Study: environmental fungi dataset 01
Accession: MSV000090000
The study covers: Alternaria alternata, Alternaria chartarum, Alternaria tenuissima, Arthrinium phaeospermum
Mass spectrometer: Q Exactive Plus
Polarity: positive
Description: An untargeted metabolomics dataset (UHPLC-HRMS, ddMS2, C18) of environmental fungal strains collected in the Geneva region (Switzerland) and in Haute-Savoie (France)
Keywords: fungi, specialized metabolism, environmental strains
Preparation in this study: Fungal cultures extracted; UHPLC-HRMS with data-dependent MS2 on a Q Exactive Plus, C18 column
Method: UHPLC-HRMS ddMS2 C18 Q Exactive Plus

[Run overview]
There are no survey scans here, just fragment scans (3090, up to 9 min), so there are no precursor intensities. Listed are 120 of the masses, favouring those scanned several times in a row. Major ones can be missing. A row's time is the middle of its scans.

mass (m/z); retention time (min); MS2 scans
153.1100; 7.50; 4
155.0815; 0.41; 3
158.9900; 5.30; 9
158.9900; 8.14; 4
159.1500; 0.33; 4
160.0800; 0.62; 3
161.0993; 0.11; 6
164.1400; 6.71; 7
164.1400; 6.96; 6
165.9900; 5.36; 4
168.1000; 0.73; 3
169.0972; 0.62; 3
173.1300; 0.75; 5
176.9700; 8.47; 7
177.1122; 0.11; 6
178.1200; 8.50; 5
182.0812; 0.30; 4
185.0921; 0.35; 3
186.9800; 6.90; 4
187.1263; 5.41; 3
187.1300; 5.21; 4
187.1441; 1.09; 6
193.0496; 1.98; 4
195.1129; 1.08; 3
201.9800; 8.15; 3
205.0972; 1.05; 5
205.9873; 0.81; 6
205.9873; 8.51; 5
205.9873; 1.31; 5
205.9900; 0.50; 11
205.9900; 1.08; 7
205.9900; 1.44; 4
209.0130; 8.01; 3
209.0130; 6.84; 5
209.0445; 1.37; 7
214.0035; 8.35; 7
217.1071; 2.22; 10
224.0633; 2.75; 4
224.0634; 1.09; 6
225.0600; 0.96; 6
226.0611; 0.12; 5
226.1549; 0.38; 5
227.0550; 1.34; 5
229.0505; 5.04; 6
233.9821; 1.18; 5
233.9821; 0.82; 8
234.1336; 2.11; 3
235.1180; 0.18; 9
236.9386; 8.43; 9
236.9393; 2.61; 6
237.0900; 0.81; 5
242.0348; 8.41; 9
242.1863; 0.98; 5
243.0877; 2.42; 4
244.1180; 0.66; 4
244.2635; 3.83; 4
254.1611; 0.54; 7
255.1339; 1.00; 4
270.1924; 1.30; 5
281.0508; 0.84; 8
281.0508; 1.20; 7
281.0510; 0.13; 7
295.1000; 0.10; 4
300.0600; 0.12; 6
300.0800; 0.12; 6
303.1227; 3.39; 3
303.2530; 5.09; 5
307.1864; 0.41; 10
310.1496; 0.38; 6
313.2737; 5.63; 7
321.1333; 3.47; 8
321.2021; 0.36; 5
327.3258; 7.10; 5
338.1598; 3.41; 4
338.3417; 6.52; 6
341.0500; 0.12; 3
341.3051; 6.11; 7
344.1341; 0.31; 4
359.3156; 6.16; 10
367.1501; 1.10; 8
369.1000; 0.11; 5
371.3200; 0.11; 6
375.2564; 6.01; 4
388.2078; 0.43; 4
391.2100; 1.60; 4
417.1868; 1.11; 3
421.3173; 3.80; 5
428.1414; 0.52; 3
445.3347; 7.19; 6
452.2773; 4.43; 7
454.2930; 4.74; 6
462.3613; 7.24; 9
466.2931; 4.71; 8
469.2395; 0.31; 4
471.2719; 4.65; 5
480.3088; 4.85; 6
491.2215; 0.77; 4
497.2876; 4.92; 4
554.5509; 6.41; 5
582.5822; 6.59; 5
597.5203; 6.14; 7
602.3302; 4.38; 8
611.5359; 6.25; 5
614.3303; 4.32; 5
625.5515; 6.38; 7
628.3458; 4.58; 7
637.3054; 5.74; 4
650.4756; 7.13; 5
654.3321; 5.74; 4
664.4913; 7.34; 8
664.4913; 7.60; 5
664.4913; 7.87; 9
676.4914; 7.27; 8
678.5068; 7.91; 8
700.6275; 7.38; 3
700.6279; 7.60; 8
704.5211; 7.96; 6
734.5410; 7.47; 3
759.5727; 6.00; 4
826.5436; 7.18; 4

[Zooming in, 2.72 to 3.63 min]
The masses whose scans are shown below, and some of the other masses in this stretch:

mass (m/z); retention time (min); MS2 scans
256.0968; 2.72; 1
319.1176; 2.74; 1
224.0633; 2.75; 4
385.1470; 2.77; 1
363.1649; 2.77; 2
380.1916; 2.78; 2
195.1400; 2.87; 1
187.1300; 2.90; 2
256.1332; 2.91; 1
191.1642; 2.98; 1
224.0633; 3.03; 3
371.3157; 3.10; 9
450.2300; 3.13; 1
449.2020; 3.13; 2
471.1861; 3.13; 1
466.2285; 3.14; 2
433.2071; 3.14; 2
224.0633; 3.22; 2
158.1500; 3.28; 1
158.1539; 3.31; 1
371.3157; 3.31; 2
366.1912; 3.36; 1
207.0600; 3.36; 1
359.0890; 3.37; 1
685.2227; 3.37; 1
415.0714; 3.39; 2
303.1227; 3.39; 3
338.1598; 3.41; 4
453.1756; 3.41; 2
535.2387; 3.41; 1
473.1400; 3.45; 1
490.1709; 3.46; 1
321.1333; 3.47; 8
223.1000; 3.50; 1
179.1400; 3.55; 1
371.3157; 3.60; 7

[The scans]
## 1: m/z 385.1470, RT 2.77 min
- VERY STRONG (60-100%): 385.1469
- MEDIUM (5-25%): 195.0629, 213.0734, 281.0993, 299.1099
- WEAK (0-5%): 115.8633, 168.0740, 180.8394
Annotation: Unknown.

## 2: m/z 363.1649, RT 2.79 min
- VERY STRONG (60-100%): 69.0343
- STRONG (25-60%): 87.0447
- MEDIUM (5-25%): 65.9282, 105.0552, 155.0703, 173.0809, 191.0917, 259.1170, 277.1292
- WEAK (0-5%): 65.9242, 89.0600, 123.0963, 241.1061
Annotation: Not annotated.

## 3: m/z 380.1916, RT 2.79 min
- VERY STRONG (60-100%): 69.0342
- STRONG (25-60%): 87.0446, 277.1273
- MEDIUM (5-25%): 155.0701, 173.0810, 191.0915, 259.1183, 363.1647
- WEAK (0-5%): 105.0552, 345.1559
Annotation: Not annotated.

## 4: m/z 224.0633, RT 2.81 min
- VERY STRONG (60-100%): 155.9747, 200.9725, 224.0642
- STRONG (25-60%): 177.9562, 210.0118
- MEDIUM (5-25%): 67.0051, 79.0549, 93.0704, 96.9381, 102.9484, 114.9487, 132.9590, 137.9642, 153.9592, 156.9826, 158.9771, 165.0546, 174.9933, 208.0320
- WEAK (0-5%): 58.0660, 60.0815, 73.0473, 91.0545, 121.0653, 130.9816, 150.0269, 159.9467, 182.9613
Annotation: No annotation.

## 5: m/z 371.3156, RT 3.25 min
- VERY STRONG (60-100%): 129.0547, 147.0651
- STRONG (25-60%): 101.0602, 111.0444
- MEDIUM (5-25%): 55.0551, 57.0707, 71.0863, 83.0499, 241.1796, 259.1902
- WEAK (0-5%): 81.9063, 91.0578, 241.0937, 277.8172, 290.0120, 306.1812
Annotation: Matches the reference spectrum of Di(2-ethylhexyl) adipate. Formula C22H42O4, ion [M+H]+, structure CCCCC(CC)COC(=O)CCCCC(=O)OCC(CC)CCCC. Compound class: Fatty Acyls.
Fragment ions:
- 259.1902 C14H27O4+
- 241.1796 C14H25O3+
- 147.0651 C6H11O4+
- 129.0547 C6H9O3+
- 111.0444 C6H7O2+
- 101.0602 C5H9O2+
- 83.0499 C5H7O+
- 71.0863 C5H11+
- 57.0707 C4H9+
- 55.0551 C4H7+

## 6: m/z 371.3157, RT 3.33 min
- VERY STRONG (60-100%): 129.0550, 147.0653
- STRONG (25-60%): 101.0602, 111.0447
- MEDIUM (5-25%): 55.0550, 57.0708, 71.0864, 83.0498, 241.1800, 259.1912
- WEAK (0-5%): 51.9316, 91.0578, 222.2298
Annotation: Level 2: Di(2-ethylhexyl) adipate | C22H42O4 | [M+H]+ | CCCCC(CC)COC(=O)CCCCC(=O)OCC(CC)CCCC. Compound class: Lipids and lipid-like molecules > Fatty Acyls.
Fragment ions:
- 259.1912 C14H27O4+
- 241.1800 C14H25O3+
- 147.0653 C6H11O4+
- 129.0550 C6H9O3+
- 111.0447 C6H7O2+
- 101.0602 C5H9O2+
- 71.0864 C5H11+
- 57.0708 C4H9+
- 55.0550 C4H7+

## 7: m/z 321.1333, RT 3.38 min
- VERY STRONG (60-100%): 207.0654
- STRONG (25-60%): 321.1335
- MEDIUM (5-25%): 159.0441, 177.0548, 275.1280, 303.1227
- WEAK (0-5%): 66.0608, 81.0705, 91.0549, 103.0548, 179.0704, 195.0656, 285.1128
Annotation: Level 2: mycophenolic acid | C17H20O6 | [M+H]+ | Cc1c2c(c(O)c(CC=C(C)CCC(=O)O)c1OC)C(=O)OC2. Class: Organoheterocyclic compounds / Isocoumarans.
Fragment ions:
- 321.1335 C17H21O6+ (precursor)
- 303.1227 C17H19O5+ loss of H2O
- 285.1128 C17H17O4+ loss of 2 H2O
- 275.1280 C16H19O4+ loss of CH2O2
- 207.0654 C11H11O4+
- 195.0656 C10H11O4+
- 179.0704 C10H11O3+
- 177.0548 C10H9O3+
- 159.0441 C10H7O2+
- 103.0548 C8H7+
- 91.0549 C7H7+ benzyl/tropylium
- 81.0705 C6H9+

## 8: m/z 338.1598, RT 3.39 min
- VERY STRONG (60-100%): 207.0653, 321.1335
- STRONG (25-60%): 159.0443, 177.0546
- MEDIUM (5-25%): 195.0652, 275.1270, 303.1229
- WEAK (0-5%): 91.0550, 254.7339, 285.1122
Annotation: Elutes with scan 7, and the two masses fit one molecule, C17H20O6, as [M+H]+ there and [M+NH4]+ here. Level 2: mycophenolic acid | C17H20O6 | [M+NH4]+ | COc1c(C)c2c(c(O)c1CC=C(C)CCC(=O)O)C(=O)OC2. (Isocoumarans).
Fragment ions:
- 321.1335 C17H21O6+ loss of NH3
- 303.1229 C17H19O5+ loss of H2O + NH3
- 285.1122 C17H17O4+ loss of 2 H2O + NH3
- 207.0653 C11H11O4+
- 195.0652 C10H11O4+
- 177.0546 C10H9O3+
- 159.0443 C10H7O2+
- 91.0550 C7H7+ benzyl/tropylium

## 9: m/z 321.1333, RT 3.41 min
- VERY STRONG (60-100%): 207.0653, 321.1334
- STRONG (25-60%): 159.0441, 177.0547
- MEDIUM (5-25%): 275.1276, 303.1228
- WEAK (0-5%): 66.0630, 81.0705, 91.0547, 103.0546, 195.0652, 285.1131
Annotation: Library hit: mycophenolic acid; C17H20O6; [M+H]+; COc1c(C)c2c(c(O)c1CC=C(C)CCC(=O)O)C(=O)OC2. (Isocoumarans).
Fragment ions:
- 321.1334 C17H21O6+ (precursor)
- 303.1228 C17H19O5+ loss of H2O
- 285.1131 C17H17O4+ loss of 2 H2O
- 275.1276 C16H19O4+ loss of CH2O2
- 207.0653 C11H11O4+
- 195.0652 C10H11O4+
- 177.0547 C10H9O3+
- 159.0441 C10H7O2+
- 103.0546 C8H7+
- 91.0547 C7H7+ benzyl/tropylium
- 81.0705 C6H9+

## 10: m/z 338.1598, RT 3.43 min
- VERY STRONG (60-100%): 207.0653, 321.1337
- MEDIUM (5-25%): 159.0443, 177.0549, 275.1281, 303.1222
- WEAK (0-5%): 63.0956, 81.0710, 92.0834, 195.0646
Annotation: Elutes with scan 7, and together they fit one molecule, C17H20O6, as [M+H]+ there and [M+NH4]+ here. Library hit: mycophenolic acid; C17H20O6; [M+NH4]+; COc1c(C)c2c(c(O)c1CC=C(C)CCC(=O)O)C(=O)OC2. Belongs to Organoheterocyclic compounds / Isocoumarans.
Fragment ions:
- 321.1337 C17H21O6+ loss of NH3
- 303.1222 C17H19O5+ loss of H2O + NH3
- 275.1281 C16H19O4+ loss of CH5NO2
- 207.0653 C11H11O4+
- 195.0646 C10H11O4+
- 177.0549 C10H9O3+
- 159.0443 C10H7O2+
- 81.0710 C6H9+

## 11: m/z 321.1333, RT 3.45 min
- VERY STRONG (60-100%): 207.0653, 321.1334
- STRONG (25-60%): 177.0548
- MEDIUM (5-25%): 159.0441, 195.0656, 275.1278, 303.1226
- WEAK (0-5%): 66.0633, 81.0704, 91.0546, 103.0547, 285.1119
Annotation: Neutral formula C17H20O6 ([M+H]+); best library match mycophenolic acid, SMILES COc1c(C)c2c(c(O)c1CC=C(C)CCC(=O)O)C(=O)OC2. Stereochemistry is not determined. (Organoheterocyclic compounds / Isocoumarans).
Fragment ions:
- 321.1334 C17H21O6+ (precursor)
- 303.1226 C17H19O5+ loss of H2O
- 285.1119 C17H17O4+ loss of 2 H2O
- 275.1278 C16H19O4+ loss of CH2O2
- 207.0653 C11H11O4+
- 195.0656 C10H11O4+
- 177.0548 C10H9O3+
- 159.0441 C10H7O2+
- 103.0547 C8H7+
- 91.0546 C7H7+ benzyl/tropylium
- 81.0704 C6H9+

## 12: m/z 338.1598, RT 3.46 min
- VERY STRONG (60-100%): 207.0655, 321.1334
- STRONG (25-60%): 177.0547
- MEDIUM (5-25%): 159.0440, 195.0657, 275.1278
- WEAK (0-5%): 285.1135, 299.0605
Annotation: Comes out with scan 7, and together they fit one molecule, C17H20O6, as [M+H]+ there and [M+NH4]+ here. [M+NH4]+ of mycophenolic acid (C17H20O6); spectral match. c1(CC=C(C)CCC(=O)O)c(O)c2c(c(C)c1OC)COC2=O. Class: Organoheterocyclic compounds > Isocoumarans.
Fragment ions:
- 321.1334 C17H21O6+ loss of NH3
- 285.1135 C17H17O4+ loss of 2 H2O + NH3
- 275.1278 C16H19O4+ loss of CH5NO2
- 207.0655 C11H11O4+
- 195.0657 C10H11O4+
- 177.0547 C10H9O3+
- 159.0440 C10H7O2+

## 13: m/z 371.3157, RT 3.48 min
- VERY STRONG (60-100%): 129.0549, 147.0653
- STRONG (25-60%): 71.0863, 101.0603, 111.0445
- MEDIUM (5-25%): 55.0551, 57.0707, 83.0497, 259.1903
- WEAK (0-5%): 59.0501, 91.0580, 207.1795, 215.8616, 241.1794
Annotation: Putatively Di(2-ethylhexyl) adipate (C22H42O4, [M+H]+): CCCCC(CC)COC(=O)CCCCC(=O)OCC(CC)CCCC. Compound class: Lipids and lipid-like molecules / Fatty Acyls.
Fragment ions:
- 259.1903 C14H27O4+
- 241.1794 C14H25O3+
- 147.0653 C6H11O4+
- 129.0549 C6H9O3+
- 111.0445 C6H7O2+
- 101.0603 C5H9O2+
- 83.0497 C5H7O+
- 71.0863 C5H11+
- 59.0501 C3H7O+
- 57.0707 C4H9+
- 55.0551 C4H7+

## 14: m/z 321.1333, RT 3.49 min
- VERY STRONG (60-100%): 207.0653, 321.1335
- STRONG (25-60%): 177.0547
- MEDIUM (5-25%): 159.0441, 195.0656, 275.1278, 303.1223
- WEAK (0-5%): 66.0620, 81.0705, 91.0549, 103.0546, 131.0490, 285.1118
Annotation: [M+H]+ of mycophenolic acid (C17H20O6); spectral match. COc1c(C)c2c(c(O)c1CC=C(C)CCC(=O)O)C(=O)OC2 A positional isomer or stereoisomer could give the same spectrum. Belongs to Isocoumarans.
Fragment ions:
- 321.1335 C17H21O6+ (precursor)
- 303.1223 C17H19O5+ loss of H2O
- 285.1118 C17H17O4+ loss of 2 H2O
- 275.1278 C16H19O4+ loss of CH2O2
- 207.0653 C11H11O4+
- 195.0656 C10H11O4+
- 177.0547 C10H9O3+
- 159.0441 C10H7O2+
- 131.0490 C9H7O+
- 103.0546 C8H7+
- 91.0549 C7H7+ benzyl/tropylium
- 81.0705 C6H9+

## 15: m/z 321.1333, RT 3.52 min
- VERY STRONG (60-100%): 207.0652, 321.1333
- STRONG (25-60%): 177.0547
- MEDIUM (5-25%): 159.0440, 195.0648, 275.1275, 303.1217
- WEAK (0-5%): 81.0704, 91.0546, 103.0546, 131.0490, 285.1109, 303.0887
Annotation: Neutral formula C17H20O6 ([M+H]+); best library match mycophenolic acid, SMILES COc1c(C)c2c(c(O)c1CC=C(C)CCC(=O)O)C(=O)OC2. (Organoheterocyclic compounds > Isocoumarans).
Fragment ions:
- 321.1333 C17H21O6+ (precursor)
- 275.1275 C16H19O4+ loss of CH2O2
- 207.0652 C11H11O4+
- 195.0648 C10H11O4+
- 177.0547 C10H9O3+
- 159.0440 C10H7O2+
- 131.0490 C9H7O+
- 103.0546 C8H7+
- 91.0546 C7H7+ benzyl/tropylium
- 81.0704 C6H9+

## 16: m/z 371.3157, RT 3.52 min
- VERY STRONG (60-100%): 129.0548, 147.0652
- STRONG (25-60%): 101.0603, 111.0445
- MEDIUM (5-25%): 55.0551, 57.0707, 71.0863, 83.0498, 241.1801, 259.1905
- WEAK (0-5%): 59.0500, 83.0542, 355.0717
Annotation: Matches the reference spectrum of Di(2-ethylhexyl) adipate. Formula C22H42O4, ion [M+H]+, structure CCCCC(CC)COC(=O)CCCCC(=O)OCC(CC)CCCC. (Lipids and lipid-like molecules / Fatty Acyls).
Fragment ions:
- 259.1905 C14H27O4+
- 241.1801 C14H25O3+
- 147.0652 C6H11O4+
- 129.0548 C6H9O3+
- 111.0445 C6H7O2+
- 101.0603 C5H9O2+
- 83.0498 C5H7O+
- 71.0863 C5H11+
- 59.0500 C3H7O+
- 57.0707 C4H9+
- 55.0551 C4H7+

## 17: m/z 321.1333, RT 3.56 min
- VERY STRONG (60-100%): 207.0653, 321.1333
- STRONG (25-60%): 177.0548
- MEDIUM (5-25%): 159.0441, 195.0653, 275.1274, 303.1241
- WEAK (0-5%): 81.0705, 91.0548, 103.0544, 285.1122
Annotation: Putatively mycophenolic acid (C17H20O6, [M+H]+): C1(=O)OCc2c(C)c(OC)c(CC=C(C)CCC(=O)O)c(O)c21 Isomers are not excluded. Class: Isocoumarans.
Fragment ions:
- 321.1333 C17H21O6+ (precursor)
- 303.1241 C17H19O5+ loss of H2O
- 285.1122 C17H17O4+ loss of 2 H2O
- 275.1274 C16H19O4+ loss of CH2O2
- 207.0653 C11H11O4+
- 195.0653 C10H11O4+
- 177.0548 C10H9O3+
- 159.0441 C10H7O2+
- 103.0544 C8H7+
- 91.0548 C7H7+ benzyl/tropylium
- 81.0705 C6H9+

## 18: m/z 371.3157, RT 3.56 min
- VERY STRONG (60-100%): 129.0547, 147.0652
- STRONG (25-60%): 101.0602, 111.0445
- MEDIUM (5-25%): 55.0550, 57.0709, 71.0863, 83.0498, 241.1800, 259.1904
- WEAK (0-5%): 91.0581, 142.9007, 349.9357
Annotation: Level 2: Di(2-ethylhexyl) adipate | C22H42O4 | [M+H]+ | CCCCC(CC)COC(=O)CCCCC(=O)OCC(CC)CCCC No standard was run, so an isomer is possible. Class: Fatty Acyls.
Fragment ions:
- 259.1904 C14H27O4+
- 241.1800 C14H25O3+
- 147.0652 C6H11O4+
- 129.0547 C6H9O3+
- 111.0445 C6H7O2+
- 101.0602 C5H9O2+
- 83.0498 C5H7O+
- 71.0863 C5H11+
- 57.0709 C4H9+
- 55.0550 C4H7+

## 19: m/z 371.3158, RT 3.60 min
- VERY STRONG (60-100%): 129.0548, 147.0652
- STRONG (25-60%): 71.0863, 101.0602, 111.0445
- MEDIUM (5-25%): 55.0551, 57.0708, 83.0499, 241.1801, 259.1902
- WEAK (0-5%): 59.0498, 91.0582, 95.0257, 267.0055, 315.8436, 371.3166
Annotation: C22H42O4, seen as [M+H]+. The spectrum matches Di(2-ethylhexyl) adipate, CCCCC(CC)COC(=O)CCCCC(=O)OCC(CC)CCCC (MSI level 2). Belongs to Lipids and lipid-like molecules / Fatty Acyls.
Fragment ions:
- 371.3166 C22H43O4+ (precursor)
- 259.1902 C14H27O4+
- 241.1801 C14H25O3+
- 147.0652 C6H11O4+
- 129.0548 C6H9O3+
- 111.0445 C6H7O2+
- 101.0602 C5H9O2+
- 83.0499 C5H7O+
- 71.0863 C5H11+
- 59.0498 C3H7O+
- 57.0708 C4H9+
- 55.0551 C4H7+

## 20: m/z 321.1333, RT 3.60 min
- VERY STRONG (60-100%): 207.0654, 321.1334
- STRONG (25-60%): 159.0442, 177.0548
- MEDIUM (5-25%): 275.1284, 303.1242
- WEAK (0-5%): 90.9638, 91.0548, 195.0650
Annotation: mycophenolic acid, C17H20O6, [M+H]+, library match (level 2). SMILES COc1c(C)c2c(c(O)c1CC=C(C)CCC(=O)O)C(=O)OC2. Belongs to Organoheterocyclic compounds / Isocoumarans.
Fragment ions:
- 321.1334 C17H21O6+ (precursor)
- 275.1284 C16H19O4+ loss of CH2O2
- 207.0654 C11H11O4+
- 195.0650 C10H11O4+
- 177.0548 C10H9O3+
- 159.0442 C10H7O2+
- 91.0548 C7H7+ benzyl/tropylium

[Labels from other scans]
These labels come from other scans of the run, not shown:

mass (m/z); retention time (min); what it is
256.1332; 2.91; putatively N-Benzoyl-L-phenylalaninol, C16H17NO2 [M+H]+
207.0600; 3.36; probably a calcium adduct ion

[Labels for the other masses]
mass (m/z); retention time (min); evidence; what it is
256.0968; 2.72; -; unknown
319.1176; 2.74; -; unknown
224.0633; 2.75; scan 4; unknown
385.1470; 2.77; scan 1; unknown
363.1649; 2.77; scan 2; unknown
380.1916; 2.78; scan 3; unknown
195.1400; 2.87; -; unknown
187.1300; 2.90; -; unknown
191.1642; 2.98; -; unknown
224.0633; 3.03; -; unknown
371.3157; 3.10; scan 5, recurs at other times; putatively Di(2-ethylhexyl) adipate, C22H42O4 [M+H]+, usually a lab contaminant (perhaps background, or a peak's tail)
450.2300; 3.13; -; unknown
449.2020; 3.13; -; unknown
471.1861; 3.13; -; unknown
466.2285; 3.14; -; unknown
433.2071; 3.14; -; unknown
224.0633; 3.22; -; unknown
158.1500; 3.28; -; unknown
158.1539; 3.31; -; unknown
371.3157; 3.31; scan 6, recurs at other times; putatively Di(2-ethylhexyl) adipate, C22H42O4 [M+H]+, usually a lab contaminant (perhaps background, or a peak's tail)
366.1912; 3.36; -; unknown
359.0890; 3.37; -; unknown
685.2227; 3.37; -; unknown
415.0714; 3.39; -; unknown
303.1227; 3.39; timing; probably [M+H-H2O]+ of the molecule that gives 321.1333 (putatively mycophenolic acid)
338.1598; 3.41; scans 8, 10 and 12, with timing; probably [M+NH4]+ of the molecule that gives 321.1333 (putatively mycophenolic acid)
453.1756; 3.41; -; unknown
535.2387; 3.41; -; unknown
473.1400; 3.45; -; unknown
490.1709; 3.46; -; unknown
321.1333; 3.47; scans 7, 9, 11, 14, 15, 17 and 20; putatively mycophenolic acid, C17H20O6 [M+H]+
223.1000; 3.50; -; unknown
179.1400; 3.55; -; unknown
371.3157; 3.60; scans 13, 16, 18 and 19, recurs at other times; putatively Di(2-ethylhexyl) adipate, C22H42O4 [M+H]+, usually a lab contaminant (perhaps background, or a peak's tail)

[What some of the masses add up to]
- At 3.47 min, 3 masses probably come from one molecule, putatively mycophenolic acid (C17H20O6): 321.1333 [M+H]+, 338.1598 [M+NH4]+ and 303.1227 [M+H-H2O]+.